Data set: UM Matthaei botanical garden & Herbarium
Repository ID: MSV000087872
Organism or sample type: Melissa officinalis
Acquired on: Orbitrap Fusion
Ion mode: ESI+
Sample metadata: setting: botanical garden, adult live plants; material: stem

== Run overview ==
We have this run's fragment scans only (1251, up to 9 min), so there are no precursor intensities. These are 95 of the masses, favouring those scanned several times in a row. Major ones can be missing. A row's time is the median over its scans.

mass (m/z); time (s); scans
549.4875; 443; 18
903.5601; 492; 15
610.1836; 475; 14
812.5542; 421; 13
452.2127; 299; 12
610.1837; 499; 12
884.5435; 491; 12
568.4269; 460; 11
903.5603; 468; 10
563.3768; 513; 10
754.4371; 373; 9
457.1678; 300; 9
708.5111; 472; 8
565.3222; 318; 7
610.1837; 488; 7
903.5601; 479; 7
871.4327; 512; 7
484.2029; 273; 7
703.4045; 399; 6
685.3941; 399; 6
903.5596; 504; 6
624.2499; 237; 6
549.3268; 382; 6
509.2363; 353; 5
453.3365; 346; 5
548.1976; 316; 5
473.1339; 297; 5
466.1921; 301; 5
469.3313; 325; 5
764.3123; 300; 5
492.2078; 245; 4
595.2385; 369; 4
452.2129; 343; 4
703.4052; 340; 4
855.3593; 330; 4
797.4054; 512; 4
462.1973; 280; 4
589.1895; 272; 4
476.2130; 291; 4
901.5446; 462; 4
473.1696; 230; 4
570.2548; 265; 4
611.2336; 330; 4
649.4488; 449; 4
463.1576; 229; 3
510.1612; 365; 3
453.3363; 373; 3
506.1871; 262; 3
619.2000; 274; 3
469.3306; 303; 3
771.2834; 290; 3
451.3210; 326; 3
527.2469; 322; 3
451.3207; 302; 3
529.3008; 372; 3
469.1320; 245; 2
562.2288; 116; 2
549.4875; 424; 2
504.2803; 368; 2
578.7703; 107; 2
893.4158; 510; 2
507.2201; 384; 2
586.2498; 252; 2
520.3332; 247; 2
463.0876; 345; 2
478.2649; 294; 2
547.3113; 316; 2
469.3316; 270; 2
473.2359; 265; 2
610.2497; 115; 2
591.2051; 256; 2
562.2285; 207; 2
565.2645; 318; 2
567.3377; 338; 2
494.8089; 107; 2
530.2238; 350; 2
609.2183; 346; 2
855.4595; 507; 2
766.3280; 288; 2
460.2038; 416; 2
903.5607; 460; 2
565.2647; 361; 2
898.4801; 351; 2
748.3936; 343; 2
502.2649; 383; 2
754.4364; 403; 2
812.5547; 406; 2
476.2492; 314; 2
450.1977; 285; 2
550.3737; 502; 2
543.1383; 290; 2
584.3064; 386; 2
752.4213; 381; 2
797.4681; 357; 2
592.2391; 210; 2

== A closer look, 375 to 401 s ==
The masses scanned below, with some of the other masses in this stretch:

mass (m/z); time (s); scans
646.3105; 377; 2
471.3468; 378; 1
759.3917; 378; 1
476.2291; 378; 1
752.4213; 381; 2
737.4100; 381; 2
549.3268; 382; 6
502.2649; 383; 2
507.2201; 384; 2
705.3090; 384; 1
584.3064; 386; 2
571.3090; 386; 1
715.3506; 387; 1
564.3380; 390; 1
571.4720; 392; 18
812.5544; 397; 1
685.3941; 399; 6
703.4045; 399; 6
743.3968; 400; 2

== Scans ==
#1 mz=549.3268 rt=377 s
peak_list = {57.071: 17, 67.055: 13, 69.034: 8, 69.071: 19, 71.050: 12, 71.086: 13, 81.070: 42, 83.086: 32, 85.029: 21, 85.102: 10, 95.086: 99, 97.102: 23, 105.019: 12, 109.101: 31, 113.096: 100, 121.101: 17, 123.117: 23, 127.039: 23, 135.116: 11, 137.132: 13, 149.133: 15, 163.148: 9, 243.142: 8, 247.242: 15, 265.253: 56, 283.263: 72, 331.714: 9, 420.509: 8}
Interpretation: C27H49O11+; most likely C27H48O11 as [M+H]+. No structure assigned. Confidence 0.85.
Assigned peaks:
- 57.071 C4H9+
- 67.055 C5H7+
- 69.034 C4H5O+
- 69.071 C5H9+
- 71.050 C4H7O+
- 71.086 C5H11+
- 81.070 C6H9+
- 83.086 C6H11+
- 85.029 C4H5O2+
- 85.102 C6H13+
- 95.086 C7H11+
- 97.102 C7H13+
- 105.019 C3H5O4+
- 109.101 C8H13+
- 113.096 C7H13O+
- 121.101 C9H13+
- 123.117 C9H15+
- 127.039 C6H7O3+
- 135.116 C10H15+
- 137.132 C10H17+
- 149.133 C11H17+
- 163.148 C12H19+
- 247.242 C18H31+
- 265.253 C18H33O+
- 283.263 C18H35O2+

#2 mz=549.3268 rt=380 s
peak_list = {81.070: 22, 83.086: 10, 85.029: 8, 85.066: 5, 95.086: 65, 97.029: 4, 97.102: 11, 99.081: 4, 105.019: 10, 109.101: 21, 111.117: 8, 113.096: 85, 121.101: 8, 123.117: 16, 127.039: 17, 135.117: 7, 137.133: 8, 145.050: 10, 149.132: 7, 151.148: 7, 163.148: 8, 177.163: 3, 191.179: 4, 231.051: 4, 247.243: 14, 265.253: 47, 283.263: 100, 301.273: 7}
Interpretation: C27H49O11+; most likely C27H48O11 as [M+H]+. No structure assigned. Confidence 0.84.
Assigned peaks:
- 81.070 C6H9+
- 83.086 C6H11+
- 85.029 C4H5O2+
- 85.066 C5H9O+
- 95.086 C7H11+
- 97.029 C5H5O2+
- 97.102 C7H13+
- 105.019 C3H5O4+
- 109.101 C8H13+
- 111.117 C8H15+
- 113.096 C7H13O+
- 121.101 C9H13+
- 123.117 C9H15+
- 127.039 C6H7O3+
- 135.117 C10H15+
- 137.133 C10H17+
- 145.050 C6H9O4+
- 149.132 C11H17+
- 151.148 C11H19+
- 163.148 C12H19+
- 231.051 C9H11O7+
- 247.243 C18H31+
- 265.253 C18H33O+
- 283.263 C18H35O2+
- 301.273 C18H37O3+

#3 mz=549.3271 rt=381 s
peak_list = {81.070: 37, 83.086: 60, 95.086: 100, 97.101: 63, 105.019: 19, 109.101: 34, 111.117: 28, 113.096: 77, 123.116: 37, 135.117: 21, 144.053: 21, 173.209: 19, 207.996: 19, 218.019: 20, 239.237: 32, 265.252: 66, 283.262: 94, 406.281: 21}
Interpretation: C27H49O11+; most likely C27H48O11 as [M+H]+. No structure assigned. Confidence 0.82.
Assigned peaks:
- 81.070 C6H9+
- 83.086 C6H11+
- 95.086 C7H11+
- 97.101 C7H13+
- 105.019 C3H5O4+
- 109.101 C8H13+
- 111.117 C8H15+
- 113.096 C7H13O+
- 123.116 C9H15+
- 135.117 C10H15+
- 239.237 C16H31O+
- 265.252 C18H33O+
- 283.262 C18H35O2+

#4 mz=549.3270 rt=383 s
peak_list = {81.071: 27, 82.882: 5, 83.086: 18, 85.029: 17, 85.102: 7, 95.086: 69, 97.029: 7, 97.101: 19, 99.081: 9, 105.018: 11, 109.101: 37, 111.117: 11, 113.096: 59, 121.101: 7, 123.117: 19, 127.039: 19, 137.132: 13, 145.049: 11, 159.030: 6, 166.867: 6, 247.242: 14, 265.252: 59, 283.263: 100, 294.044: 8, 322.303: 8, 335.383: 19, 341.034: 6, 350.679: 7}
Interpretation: C27H49O11+; most likely C27H48O11 as [M+H]+. No structure assigned. Confidence 0.84.
Assigned peaks:
- 81.071 C6H9+
- 83.086 C6H11+
- 85.029 C4H5O2+
- 85.102 C6H13+
- 95.086 C7H11+
- 97.029 C5H5O2+
- 97.101 C7H13+
- 99.081 C6H11O+
- 105.018 C3H5O4+
- 109.101 C8H13+
- 111.117 C8H15+
- 113.096 C7H13O+
- 121.101 C9H13+
- 123.117 C9H15+
- 127.039 C6H7O3+
- 137.132 C10H17+
- 145.049 C6H9O4+
- 159.030 C6H7O5+
- 247.242 C18H31+
- 265.252 C18H33O+
- 283.263 C18H35O2+

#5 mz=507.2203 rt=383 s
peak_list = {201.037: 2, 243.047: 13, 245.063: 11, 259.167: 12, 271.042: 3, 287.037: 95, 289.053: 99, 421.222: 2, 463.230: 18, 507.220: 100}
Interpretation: C24H36NaO10+; most likely C24H36O10 as [M+Na]+. No structure assigned. Confidence 0.84.
Assigned peaks:
- 243.047 C8H12NaO7+
- 245.063 C8H14NaO7+
- 259.167 C15H24NaO2+
- 287.037 C9H12NaO9+
- 289.053 C9H14NaO9+
- 463.230 C23H36NaO8+ (CO2 lost)
- 507.220 C24H36NaO10+ precursor

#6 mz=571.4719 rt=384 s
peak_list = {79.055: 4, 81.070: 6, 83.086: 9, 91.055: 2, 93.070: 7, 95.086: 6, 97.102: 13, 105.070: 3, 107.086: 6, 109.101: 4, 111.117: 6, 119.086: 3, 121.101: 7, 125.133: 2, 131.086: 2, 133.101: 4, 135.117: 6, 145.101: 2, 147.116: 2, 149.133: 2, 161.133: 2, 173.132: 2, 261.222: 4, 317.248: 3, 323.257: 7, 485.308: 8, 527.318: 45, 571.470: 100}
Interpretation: Ion formula C37H63O4+; adduct and structure open. Confidence 0.95.
Assigned peaks:
- 79.055 C6H7+
- 81.070 C6H9+
- 83.086 C6H11+
- 91.055 C7H7+
- 93.070 C7H9+
- 95.086 C7H11+
- 97.102 C7H13+
- 105.070 C8H9+
- 107.086 C8H11+
- 109.101 C8H13+
- 111.117 C8H15+
- 119.086 C9H11+
- 121.101 C9H13+
- 125.133 C9H17+
- 133.101 C10H13+
- 135.117 C10H15+
- 145.101 C11H13+
- 147.116 C11H15+
- 149.133 C11H17+
- 173.132 C13H17+
- 261.222 C18H29O+
- 317.248 C21H33O2+
- 571.470 C37H63O4+ precursor

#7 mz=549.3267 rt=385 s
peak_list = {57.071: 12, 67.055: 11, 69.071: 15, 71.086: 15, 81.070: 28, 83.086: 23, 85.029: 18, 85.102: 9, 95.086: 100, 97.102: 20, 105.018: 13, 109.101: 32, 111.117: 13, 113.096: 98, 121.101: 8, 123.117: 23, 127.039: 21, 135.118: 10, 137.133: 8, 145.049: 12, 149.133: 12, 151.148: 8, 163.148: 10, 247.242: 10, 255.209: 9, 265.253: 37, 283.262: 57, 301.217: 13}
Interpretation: C27H49O11+; most likely C27H48O11 as [M+H]+. No structure assigned. Confidence 0.85.
Assigned peaks:
- 57.071 C4H9+
- 67.055 C5H7+
- 69.071 C5H9+
- 71.086 C5H11+
- 81.070 C6H9+
- 83.086 C6H11+
- 85.029 C4H5O2+
- 85.102 C6H13+
- 95.086 C7H11+
- 97.102 C7H13+
- 105.018 C3H5O4+
- 109.101 C8H13+
- 111.117 C8H15+
- 113.096 C7H13O+
- 121.101 C9H13+
- 123.117 C9H15+
- 127.039 C6H7O3+
- 135.118 C10H15+
- 137.133 C10H17+
- 145.049 C6H9O4+
- 149.133 C11H17+
- 151.148 C11H19+
- 163.148 C12H19+
- 247.242 C18H31+
- 265.253 C18H33O+
- 283.262 C18H35O2+
- 301.217 C20H29O2+

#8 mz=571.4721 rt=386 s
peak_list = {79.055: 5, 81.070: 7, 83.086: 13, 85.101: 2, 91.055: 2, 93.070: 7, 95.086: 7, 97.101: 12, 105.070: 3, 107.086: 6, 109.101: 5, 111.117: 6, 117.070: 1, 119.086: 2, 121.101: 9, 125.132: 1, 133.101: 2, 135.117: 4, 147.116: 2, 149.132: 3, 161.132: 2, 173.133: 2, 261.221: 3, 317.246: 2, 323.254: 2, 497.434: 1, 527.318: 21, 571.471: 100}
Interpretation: Ion formula C37H63O4+; adduct and structure open. Confidence 0.95. Class: Glycerolipids.
Assigned peaks:
- 79.055 C6H7+
- 81.070 C6H9+
- 83.086 C6H11+
- 85.101 C6H13+
- 91.055 C7H7+
- 93.070 C7H9+
- 95.086 C7H11+
- 97.101 C7H13+
- 105.070 C8H9+
- 107.086 C8H11+
- 109.101 C8H13+
- 111.117 C8H15+
- 117.070 C9H9+
- 119.086 C9H11+
- 121.101 C9H13+
- 125.132 C9H17+
- 133.101 C10H13+
- 135.117 C10H15+
- 147.116 C11H15+
- 149.132 C11H17+
- 161.132 C12H17+
- 173.133 C13H17+
- 261.221 C18H29O+
- 317.246 C21H33O2+
- 497.434 C34H57O2+ (C3H6O2 lost)
- 571.471 C37H63O4+ precursor

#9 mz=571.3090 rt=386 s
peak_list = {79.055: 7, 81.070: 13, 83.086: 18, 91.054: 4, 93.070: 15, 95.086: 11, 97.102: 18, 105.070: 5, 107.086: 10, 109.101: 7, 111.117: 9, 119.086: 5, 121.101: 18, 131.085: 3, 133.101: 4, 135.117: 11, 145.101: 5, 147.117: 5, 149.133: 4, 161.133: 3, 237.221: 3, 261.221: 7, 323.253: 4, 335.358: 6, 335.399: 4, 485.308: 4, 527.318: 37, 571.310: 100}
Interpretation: Elutes with scan 1, and together they fit one molecule, C27H48O11, as [M+H]+ there and [M+Na]+ here. Without that clue: C29H47O11+; most likely C29H46O11 as [M+H]+. No structure assigned. This ion alone may not settle the call. Confidence 0.83.
Assigned peaks:
- 79.055 C6H7+
- 81.070 C6H9+
- 83.086 C6H11+
- 91.054 C7H7+
- 93.070 C7H9+
- 95.086 C7H11+
- 97.102 C7H13+
- 105.070 C8H9+
- 107.086 C8H11+
- 109.101 C8H13+
- 111.117 C8H15+
- 119.086 C9H11+
- 121.101 C9H13+
- 131.085 C10H11+
- 133.101 C10H13+
- 135.117 C10H15+
- 145.101 C11H13+
- 147.117 C11H15+
- 149.133 C11H17+
- 161.133 C12H17+
- 237.221 C16H29O+
- 261.221 C18H29O+
- 571.310 C29H47O11+ precursor

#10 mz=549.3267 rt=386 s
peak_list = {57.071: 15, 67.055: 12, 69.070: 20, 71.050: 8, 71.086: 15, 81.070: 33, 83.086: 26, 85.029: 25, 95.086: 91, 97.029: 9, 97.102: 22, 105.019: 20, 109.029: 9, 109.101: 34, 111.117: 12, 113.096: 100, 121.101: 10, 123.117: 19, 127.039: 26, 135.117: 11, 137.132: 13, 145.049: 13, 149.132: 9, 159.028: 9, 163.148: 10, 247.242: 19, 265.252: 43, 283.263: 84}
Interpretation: C27H49O11+; most likely C27H48O11 as [M+H]+. No structure assigned. Confidence 0.85.
Assigned peaks:
- 57.071 C4H9+
- 67.055 C5H7+
- 69.070 C5H9+
- 71.050 C4H7O+
- 71.086 C5H11+
- 81.070 C6H9+
- 83.086 C6H11+
- 85.029 C4H5O2+
- 95.086 C7H11+
- 97.029 C5H5O2+
- 97.102 C7H13+
- 105.019 C3H5O4+
- 109.029 C6H5O2+
- 109.101 C8H13+
- 111.117 C8H15+
- 113.096 C7H13O+
- 121.101 C9H13+
- 123.117 C9H15+
- 127.039 C6H7O3+
- 135.117 C10H15+
- 137.132 C10H17+
- 145.049 C6H9O4+
- 149.132 C11H17+
- 159.028 C6H7O5+
- 163.148 C12H19+
- 247.242 C18H31+
- 265.252 C18H33O+
- 283.263 C18H35O2+

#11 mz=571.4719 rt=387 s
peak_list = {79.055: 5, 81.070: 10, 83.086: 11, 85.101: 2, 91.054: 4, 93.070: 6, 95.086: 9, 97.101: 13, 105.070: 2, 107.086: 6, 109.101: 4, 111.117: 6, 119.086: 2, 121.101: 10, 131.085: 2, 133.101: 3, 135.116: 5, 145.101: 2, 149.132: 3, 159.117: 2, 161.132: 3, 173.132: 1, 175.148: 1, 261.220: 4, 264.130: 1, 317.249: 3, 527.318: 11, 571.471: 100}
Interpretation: Best ion formula, uncertain: C37H63O4+.
Assigned peaks:
- 79.055 C6H7+
- 81.070 C6H9+
- 83.086 C6H11+
- 85.101 C6H13+
- 91.054 C7H7+
- 93.070 C7H9+
- 95.086 C7H11+
- 97.101 C7H13+
- 105.070 C8H9+
- 107.086 C8H11+
- 109.101 C8H13+
- 111.117 C8H15+
- 119.086 C9H11+
- 121.101 C9H13+
- 131.085 C10H11+
- 133.101 C10H13+
- 135.116 C10H15+
- 145.101 C11H13+
- 149.132 C11H17+
- 159.117 C12H15+
- 161.132 C12H17+
- 173.132 C13H17+
- 175.148 C13H19+
- 317.249 C21H33O2+
- 571.471 C37H63O4+ precursor

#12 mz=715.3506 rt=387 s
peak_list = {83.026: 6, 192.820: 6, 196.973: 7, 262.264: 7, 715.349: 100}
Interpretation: Best ion formula, uncertain: C33H56NaO15+. This ion alone may not settle the call.

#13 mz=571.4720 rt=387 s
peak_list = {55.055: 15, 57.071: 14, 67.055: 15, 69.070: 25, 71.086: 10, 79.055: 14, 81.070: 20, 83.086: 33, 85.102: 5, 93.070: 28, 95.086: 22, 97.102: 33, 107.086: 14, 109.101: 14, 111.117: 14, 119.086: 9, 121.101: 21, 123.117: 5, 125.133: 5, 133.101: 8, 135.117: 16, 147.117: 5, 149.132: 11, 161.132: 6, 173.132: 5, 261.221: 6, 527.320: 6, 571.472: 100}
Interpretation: Best ion formula, uncertain: C37H63O4+.
Assigned peaks:
- 55.055 C4H7+
- 57.071 C4H9+
- 67.055 C5H7+
- 69.070 C5H9+
- 71.086 C5H11+
- 79.055 C6H7+
- 81.070 C6H9+
- 83.086 C6H11+
- 85.102 C6H13+
- 93.070 C7H9+
- 95.086 C7H11+
- 97.102 C7H13+
- 107.086 C8H11+
- 109.101 C8H13+
- 111.117 C8H15+
- 119.086 C9H11+
- 121.101 C9H13+
- 123.117 C9H15+
- 125.133 C9H17+
- 133.101 C10H13+
- 135.117 C10H15+
- 147.117 C11H15+
- 149.132 C11H17+
- 161.132 C12H17+
- 173.132 C13H17+
- 261.221 C18H29O+
- 571.472 C37H63O4+ precursor

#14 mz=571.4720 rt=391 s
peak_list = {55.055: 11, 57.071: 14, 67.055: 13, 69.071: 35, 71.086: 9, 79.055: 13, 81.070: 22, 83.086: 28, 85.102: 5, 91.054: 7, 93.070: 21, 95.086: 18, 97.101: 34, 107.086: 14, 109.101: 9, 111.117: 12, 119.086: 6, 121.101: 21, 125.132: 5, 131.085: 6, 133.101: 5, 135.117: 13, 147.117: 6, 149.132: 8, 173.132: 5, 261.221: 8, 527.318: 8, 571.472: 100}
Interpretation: Best ion formula, uncertain: C37H63O4+.
Assigned peaks:
- 55.055 C4H7+
- 57.071 C4H9+
- 67.055 C5H7+
- 69.071 C5H9+
- 71.086 C5H11+
- 79.055 C6H7+
- 81.070 C6H9+
- 83.086 C6H11+
- 85.102 C6H13+
- 91.054 C7H7+
- 93.070 C7H9+
- 95.086 C7H11+
- 97.101 C7H13+
- 107.086 C8H11+
- 109.101 C8H13+
- 111.117 C8H15+
- 119.086 C9H11+
- 121.101 C9H13+
- 125.132 C9H17+
- 131.085 C10H11+
- 133.101 C10H13+
- 135.117 C10H15+
- 147.117 C11H15+
- 149.132 C11H17+
- 173.132 C13H17+
- 261.221 C18H29O+
- 571.472 C37H63O4+ precursor

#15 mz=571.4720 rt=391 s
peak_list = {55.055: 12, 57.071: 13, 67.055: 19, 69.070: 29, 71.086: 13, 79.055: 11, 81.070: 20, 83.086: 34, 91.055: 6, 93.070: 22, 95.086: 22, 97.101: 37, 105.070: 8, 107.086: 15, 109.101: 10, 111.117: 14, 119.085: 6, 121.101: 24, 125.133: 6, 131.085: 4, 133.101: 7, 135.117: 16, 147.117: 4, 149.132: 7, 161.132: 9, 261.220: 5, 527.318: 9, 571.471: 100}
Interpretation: Best ion formula, uncertain: C37H63O4+.
Assigned peaks:
- 55.055 C4H7+
- 57.071 C4H9+
- 67.055 C5H7+
- 69.070 C5H9+
- 71.086 C5H11+
- 79.055 C6H7+
- 81.070 C6H9+
- 83.086 C6H11+
- 91.055 C7H7+
- 93.070 C7H9+
- 95.086 C7H11+
- 97.101 C7H13+
- 105.070 C8H9+
- 107.086 C8H11+
- 109.101 C8H13+
- 111.117 C8H15+
- 119.085 C9H11+
- 121.101 C9H13+
- 125.133 C9H17+
- 131.085 C10H11+
- 133.101 C10H13+
- 135.117 C10H15+
- 147.117 C11H15+
- 149.132 C11H17+
- 161.132 C12H17+
- 261.220 C18H29O+
- 571.471 C37H63O4+ precursor

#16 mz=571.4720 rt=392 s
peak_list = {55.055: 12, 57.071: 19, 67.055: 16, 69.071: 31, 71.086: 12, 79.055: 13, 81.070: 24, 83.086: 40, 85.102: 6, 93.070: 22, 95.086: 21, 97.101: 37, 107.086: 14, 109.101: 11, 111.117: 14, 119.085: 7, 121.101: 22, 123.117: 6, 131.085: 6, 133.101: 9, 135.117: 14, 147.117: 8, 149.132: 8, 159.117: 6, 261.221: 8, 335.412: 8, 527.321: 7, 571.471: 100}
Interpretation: Best ion formula, uncertain: C37H63O4+.
Assigned peaks:
- 55.055 C4H7+
- 57.071 C4H9+
- 67.055 C5H7+
- 69.071 C5H9+
- 71.086 C5H11+
- 79.055 C6H7+
- 81.070 C6H9+
- 83.086 C6H11+
- 85.102 C6H13+
- 93.070 C7H9+
- 95.086 C7H11+
- 97.101 C7H13+
- 107.086 C8H11+
- 109.101 C8H13+
- 111.117 C8H15+
- 119.085 C9H11+
- 121.101 C9H13+
- 123.117 C9H15+
- 131.085 C10H11+
- 133.101 C10H13+
- 135.117 C10H15+
- 147.117 C11H15+
- 149.132 C11H17+
- 159.117 C12H15+
- 261.221 C18H29O+
- 571.471 C37H63O4+ precursor

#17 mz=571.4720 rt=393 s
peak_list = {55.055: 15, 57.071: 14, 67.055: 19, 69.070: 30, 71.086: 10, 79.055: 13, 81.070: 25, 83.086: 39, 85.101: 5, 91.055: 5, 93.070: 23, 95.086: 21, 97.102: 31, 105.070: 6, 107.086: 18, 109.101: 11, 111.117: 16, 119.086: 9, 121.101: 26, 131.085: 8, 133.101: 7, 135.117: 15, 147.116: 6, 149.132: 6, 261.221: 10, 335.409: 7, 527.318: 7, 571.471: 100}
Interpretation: Best ion formula, uncertain: C37H63O4+.
Assigned peaks:
- 55.055 C4H7+
- 57.071 C4H9+
- 67.055 C5H7+
- 69.070 C5H9+
- 71.086 C5H11+
- 79.055 C6H7+
- 81.070 C6H9+
- 83.086 C6H11+
- 85.101 C6H13+
- 91.055 C7H7+
- 93.070 C7H9+
- 95.086 C7H11+
- 97.102 C7H13+
- 105.070 C8H9+
- 107.086 C8H11+
- 109.101 C8H13+
- 111.117 C8H15+
- 119.086 C9H11+
- 121.101 C9H13+
- 131.085 C10H11+
- 133.101 C10H13+
- 135.117 C10H15+
- 147.116 C11H15+
- 149.132 C11H17+
- 261.221 C18H29O+
- 571.471 C37H63O4+ precursor

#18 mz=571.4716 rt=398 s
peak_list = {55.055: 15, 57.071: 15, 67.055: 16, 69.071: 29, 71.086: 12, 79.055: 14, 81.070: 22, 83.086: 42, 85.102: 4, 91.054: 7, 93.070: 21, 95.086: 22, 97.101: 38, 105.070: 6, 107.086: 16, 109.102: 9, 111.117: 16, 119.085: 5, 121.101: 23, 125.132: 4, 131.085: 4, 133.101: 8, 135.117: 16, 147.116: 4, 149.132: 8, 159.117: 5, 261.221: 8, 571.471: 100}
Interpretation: Best ion formula, uncertain: C37H63O4+.
Assigned peaks:
- 55.055 C4H7+
- 57.071 C4H9+
- 67.055 C5H7+
- 69.071 C5H9+
- 71.086 C5H11+
- 79.055 C6H7+
- 81.070 C6H9+
- 83.086 C6H11+
- 85.102 C6H13+
- 91.054 C7H7+
- 93.070 C7H9+
- 95.086 C7H11+
- 97.101 C7H13+
- 105.070 C8H9+
- 107.086 C8H11+
- 109.102 C8H13+
- 111.117 C8H15+
- 119.085 C9H11+
- 121.101 C9H13+
- 125.132 C9H17+
- 131.085 C10H11+
- 133.101 C10H13+
- 135.117 C10H15+
- 147.116 C11H15+
- 149.132 C11H17+
- 159.117 C12H15+
- 261.221 C18H29O+
- 571.471 C37H63O4+ precursor

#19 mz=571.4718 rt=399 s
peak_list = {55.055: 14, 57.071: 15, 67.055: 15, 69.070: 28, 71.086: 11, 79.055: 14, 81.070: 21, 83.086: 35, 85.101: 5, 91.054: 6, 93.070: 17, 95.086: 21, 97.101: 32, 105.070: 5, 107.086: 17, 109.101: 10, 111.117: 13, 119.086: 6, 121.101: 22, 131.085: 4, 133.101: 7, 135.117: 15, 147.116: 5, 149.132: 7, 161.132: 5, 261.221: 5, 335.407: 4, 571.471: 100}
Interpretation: Best ion formula, uncertain: C37H63O4+.
Assigned peaks:
- 55.055 C4H7+
- 57.071 C4H9+
- 67.055 C5H7+
- 69.070 C5H9+
- 71.086 C5H11+
- 79.055 C6H7+
- 81.070 C6H9+
- 83.086 C6H11+
- 85.101 C6H13+
- 91.054 C7H7+
- 93.070 C7H9+
- 95.086 C7H11+
- 97.101 C7H13+
- 105.070 C8H9+
- 107.086 C8H11+
- 109.101 C8H13+
- 111.117 C8H15+
- 119.086 C9H11+
- 121.101 C9H13+
- 131.085 C10H11+
- 133.101 C10H13+
- 135.117 C10H15+
- 147.116 C11H15+
- 149.132 C11H17+
- 161.132 C12H17+
- 261.221 C18H29O+
- 571.471 C37H63O4+ precursor

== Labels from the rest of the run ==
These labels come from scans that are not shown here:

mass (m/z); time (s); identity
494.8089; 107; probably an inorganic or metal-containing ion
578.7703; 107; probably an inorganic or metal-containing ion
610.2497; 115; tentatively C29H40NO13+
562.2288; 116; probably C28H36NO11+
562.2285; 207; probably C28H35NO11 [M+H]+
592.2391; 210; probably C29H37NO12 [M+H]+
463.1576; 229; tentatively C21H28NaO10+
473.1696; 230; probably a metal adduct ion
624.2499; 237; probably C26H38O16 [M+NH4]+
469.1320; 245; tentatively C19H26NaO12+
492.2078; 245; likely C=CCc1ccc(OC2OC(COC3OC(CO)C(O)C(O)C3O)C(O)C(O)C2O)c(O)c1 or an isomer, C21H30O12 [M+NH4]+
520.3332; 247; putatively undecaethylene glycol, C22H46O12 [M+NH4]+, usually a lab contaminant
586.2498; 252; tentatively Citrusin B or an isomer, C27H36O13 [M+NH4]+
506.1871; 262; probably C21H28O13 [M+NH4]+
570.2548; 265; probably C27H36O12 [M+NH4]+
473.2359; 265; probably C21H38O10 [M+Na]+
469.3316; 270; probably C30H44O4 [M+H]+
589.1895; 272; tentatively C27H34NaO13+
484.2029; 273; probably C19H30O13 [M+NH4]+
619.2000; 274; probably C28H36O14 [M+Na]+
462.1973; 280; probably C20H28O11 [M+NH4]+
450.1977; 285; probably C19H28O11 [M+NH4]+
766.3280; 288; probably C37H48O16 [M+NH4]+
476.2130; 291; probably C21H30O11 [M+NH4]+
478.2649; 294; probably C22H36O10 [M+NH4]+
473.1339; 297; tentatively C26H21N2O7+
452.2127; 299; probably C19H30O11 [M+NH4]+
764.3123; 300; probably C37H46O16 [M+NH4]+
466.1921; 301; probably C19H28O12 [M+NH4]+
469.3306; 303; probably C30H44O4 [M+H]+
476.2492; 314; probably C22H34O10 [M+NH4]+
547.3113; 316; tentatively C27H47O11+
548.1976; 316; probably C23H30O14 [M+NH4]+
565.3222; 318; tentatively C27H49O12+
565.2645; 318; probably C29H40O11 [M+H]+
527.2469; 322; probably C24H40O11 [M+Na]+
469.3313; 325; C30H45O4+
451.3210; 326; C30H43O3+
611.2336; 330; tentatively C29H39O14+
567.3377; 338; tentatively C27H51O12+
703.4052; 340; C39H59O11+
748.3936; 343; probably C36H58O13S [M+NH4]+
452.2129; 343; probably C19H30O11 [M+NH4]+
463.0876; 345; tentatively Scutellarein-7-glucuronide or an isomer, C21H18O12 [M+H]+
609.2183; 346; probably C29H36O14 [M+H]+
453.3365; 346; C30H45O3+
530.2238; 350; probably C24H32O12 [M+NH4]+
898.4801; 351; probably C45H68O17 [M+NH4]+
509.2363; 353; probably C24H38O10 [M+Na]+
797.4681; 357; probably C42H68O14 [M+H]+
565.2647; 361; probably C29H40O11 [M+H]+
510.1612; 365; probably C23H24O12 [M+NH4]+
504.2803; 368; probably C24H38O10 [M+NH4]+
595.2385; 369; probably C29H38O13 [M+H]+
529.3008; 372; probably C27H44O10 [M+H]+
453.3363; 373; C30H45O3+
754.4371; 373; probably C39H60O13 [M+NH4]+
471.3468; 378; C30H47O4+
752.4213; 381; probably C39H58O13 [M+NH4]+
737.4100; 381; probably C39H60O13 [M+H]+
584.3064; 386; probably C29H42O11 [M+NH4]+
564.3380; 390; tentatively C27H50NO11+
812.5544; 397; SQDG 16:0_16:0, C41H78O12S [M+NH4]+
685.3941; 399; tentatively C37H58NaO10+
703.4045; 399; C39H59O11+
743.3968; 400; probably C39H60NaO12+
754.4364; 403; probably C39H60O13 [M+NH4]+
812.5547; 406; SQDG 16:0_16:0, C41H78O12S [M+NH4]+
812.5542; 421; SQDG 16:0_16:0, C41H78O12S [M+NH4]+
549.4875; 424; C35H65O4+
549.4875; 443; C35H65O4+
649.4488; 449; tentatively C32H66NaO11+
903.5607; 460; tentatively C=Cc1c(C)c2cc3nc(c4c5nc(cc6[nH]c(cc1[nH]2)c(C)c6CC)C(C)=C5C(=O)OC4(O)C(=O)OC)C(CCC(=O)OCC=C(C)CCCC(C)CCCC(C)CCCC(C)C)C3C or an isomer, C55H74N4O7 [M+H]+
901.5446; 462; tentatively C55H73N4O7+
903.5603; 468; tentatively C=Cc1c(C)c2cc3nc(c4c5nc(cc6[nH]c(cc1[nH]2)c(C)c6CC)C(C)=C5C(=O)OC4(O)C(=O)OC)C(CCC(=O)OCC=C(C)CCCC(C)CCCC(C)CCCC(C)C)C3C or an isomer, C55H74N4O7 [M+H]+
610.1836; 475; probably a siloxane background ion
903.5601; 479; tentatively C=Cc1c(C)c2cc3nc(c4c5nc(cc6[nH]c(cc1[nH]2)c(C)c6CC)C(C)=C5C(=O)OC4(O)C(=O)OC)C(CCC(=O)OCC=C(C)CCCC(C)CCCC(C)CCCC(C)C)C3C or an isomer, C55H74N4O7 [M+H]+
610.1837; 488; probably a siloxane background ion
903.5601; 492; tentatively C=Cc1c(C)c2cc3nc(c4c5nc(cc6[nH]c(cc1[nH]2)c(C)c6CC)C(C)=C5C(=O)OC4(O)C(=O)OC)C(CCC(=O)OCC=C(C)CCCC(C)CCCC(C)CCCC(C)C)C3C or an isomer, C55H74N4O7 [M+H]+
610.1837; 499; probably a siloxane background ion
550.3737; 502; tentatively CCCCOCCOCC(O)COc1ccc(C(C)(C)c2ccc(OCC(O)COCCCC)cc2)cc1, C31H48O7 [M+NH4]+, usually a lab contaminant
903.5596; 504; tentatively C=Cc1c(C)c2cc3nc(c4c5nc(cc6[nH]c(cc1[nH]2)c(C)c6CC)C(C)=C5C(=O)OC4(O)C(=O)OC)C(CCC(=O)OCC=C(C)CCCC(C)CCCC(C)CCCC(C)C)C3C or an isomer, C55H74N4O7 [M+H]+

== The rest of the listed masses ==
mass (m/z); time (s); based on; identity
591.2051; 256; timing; probably [M+Na]+ of the molecule that gives 586.2498 (tentatively Citrusin B or an isomer)
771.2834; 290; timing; probably [M+Na]+ of the molecule that gives 766.3280 (C37H48O16)
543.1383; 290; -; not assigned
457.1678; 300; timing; probably [M+Na]+ of the molecule that gives 452.2127 (C19H30O11)
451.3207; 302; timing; probably [M+H-H2O]+ of the molecule that gives 469.3306 (C30H44O4)
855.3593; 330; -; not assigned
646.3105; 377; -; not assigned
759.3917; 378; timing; probably [M+Na]+ of the molecule that gives 737.4100 (C39H60O13)
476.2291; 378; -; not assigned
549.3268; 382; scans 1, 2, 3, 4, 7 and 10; probably C27H48O11 [M+H]+
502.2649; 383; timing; probably [M+NH4]+ of the molecule that gives 507.2201 (C24H36O10)
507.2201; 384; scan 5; probably C24H36O10 [M+Na]+
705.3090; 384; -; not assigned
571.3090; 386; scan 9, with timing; probably C29H46O11 [M+H]+, though it may just be [M+Na]+ of the molecule that gives 549.3268 (C27H48O11)
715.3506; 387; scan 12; tentatively C33H56NaO15+
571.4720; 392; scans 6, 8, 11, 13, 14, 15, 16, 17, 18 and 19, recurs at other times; C37H63O4+ (perhaps background, or a peak's tail)
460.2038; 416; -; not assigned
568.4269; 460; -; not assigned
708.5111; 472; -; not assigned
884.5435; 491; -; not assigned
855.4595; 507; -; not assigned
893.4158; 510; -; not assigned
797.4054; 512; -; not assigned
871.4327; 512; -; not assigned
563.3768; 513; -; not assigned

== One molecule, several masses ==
- At 252 s, 2 masses probably come from one molecule, tentatively Citrusin B or an isomer (C27H36O13): 586.2498 [M+NH4]+ and 591.2051 [M+Na]+.
- At 288 s, 2 masses probably come from one molecule, C37H48O16: 766.3280 [M+NH4]+ and 771.2834 [M+Na]+.
- At 299 s, 2 masses probably come from one molecule, C19H30O11: 452.2127 [M+NH4]+ and 457.1678 [M+Na]+.
- At 303 s, 2 masses probably come from one molecule, C30H44O4: 469.3306 [M+H]+ and 451.3207 [M+H-H2O]+.
- At 381 s, 2 masses probably come from one molecule, C39H60O13: 737.4100 [M+H]+ and 759.3917 [M+Na]+.
- At 384 s, 2 masses probably come from one molecule, C24H36O10: 507.2201 [M+Na]+ and 502.2649 [M+NH4]+.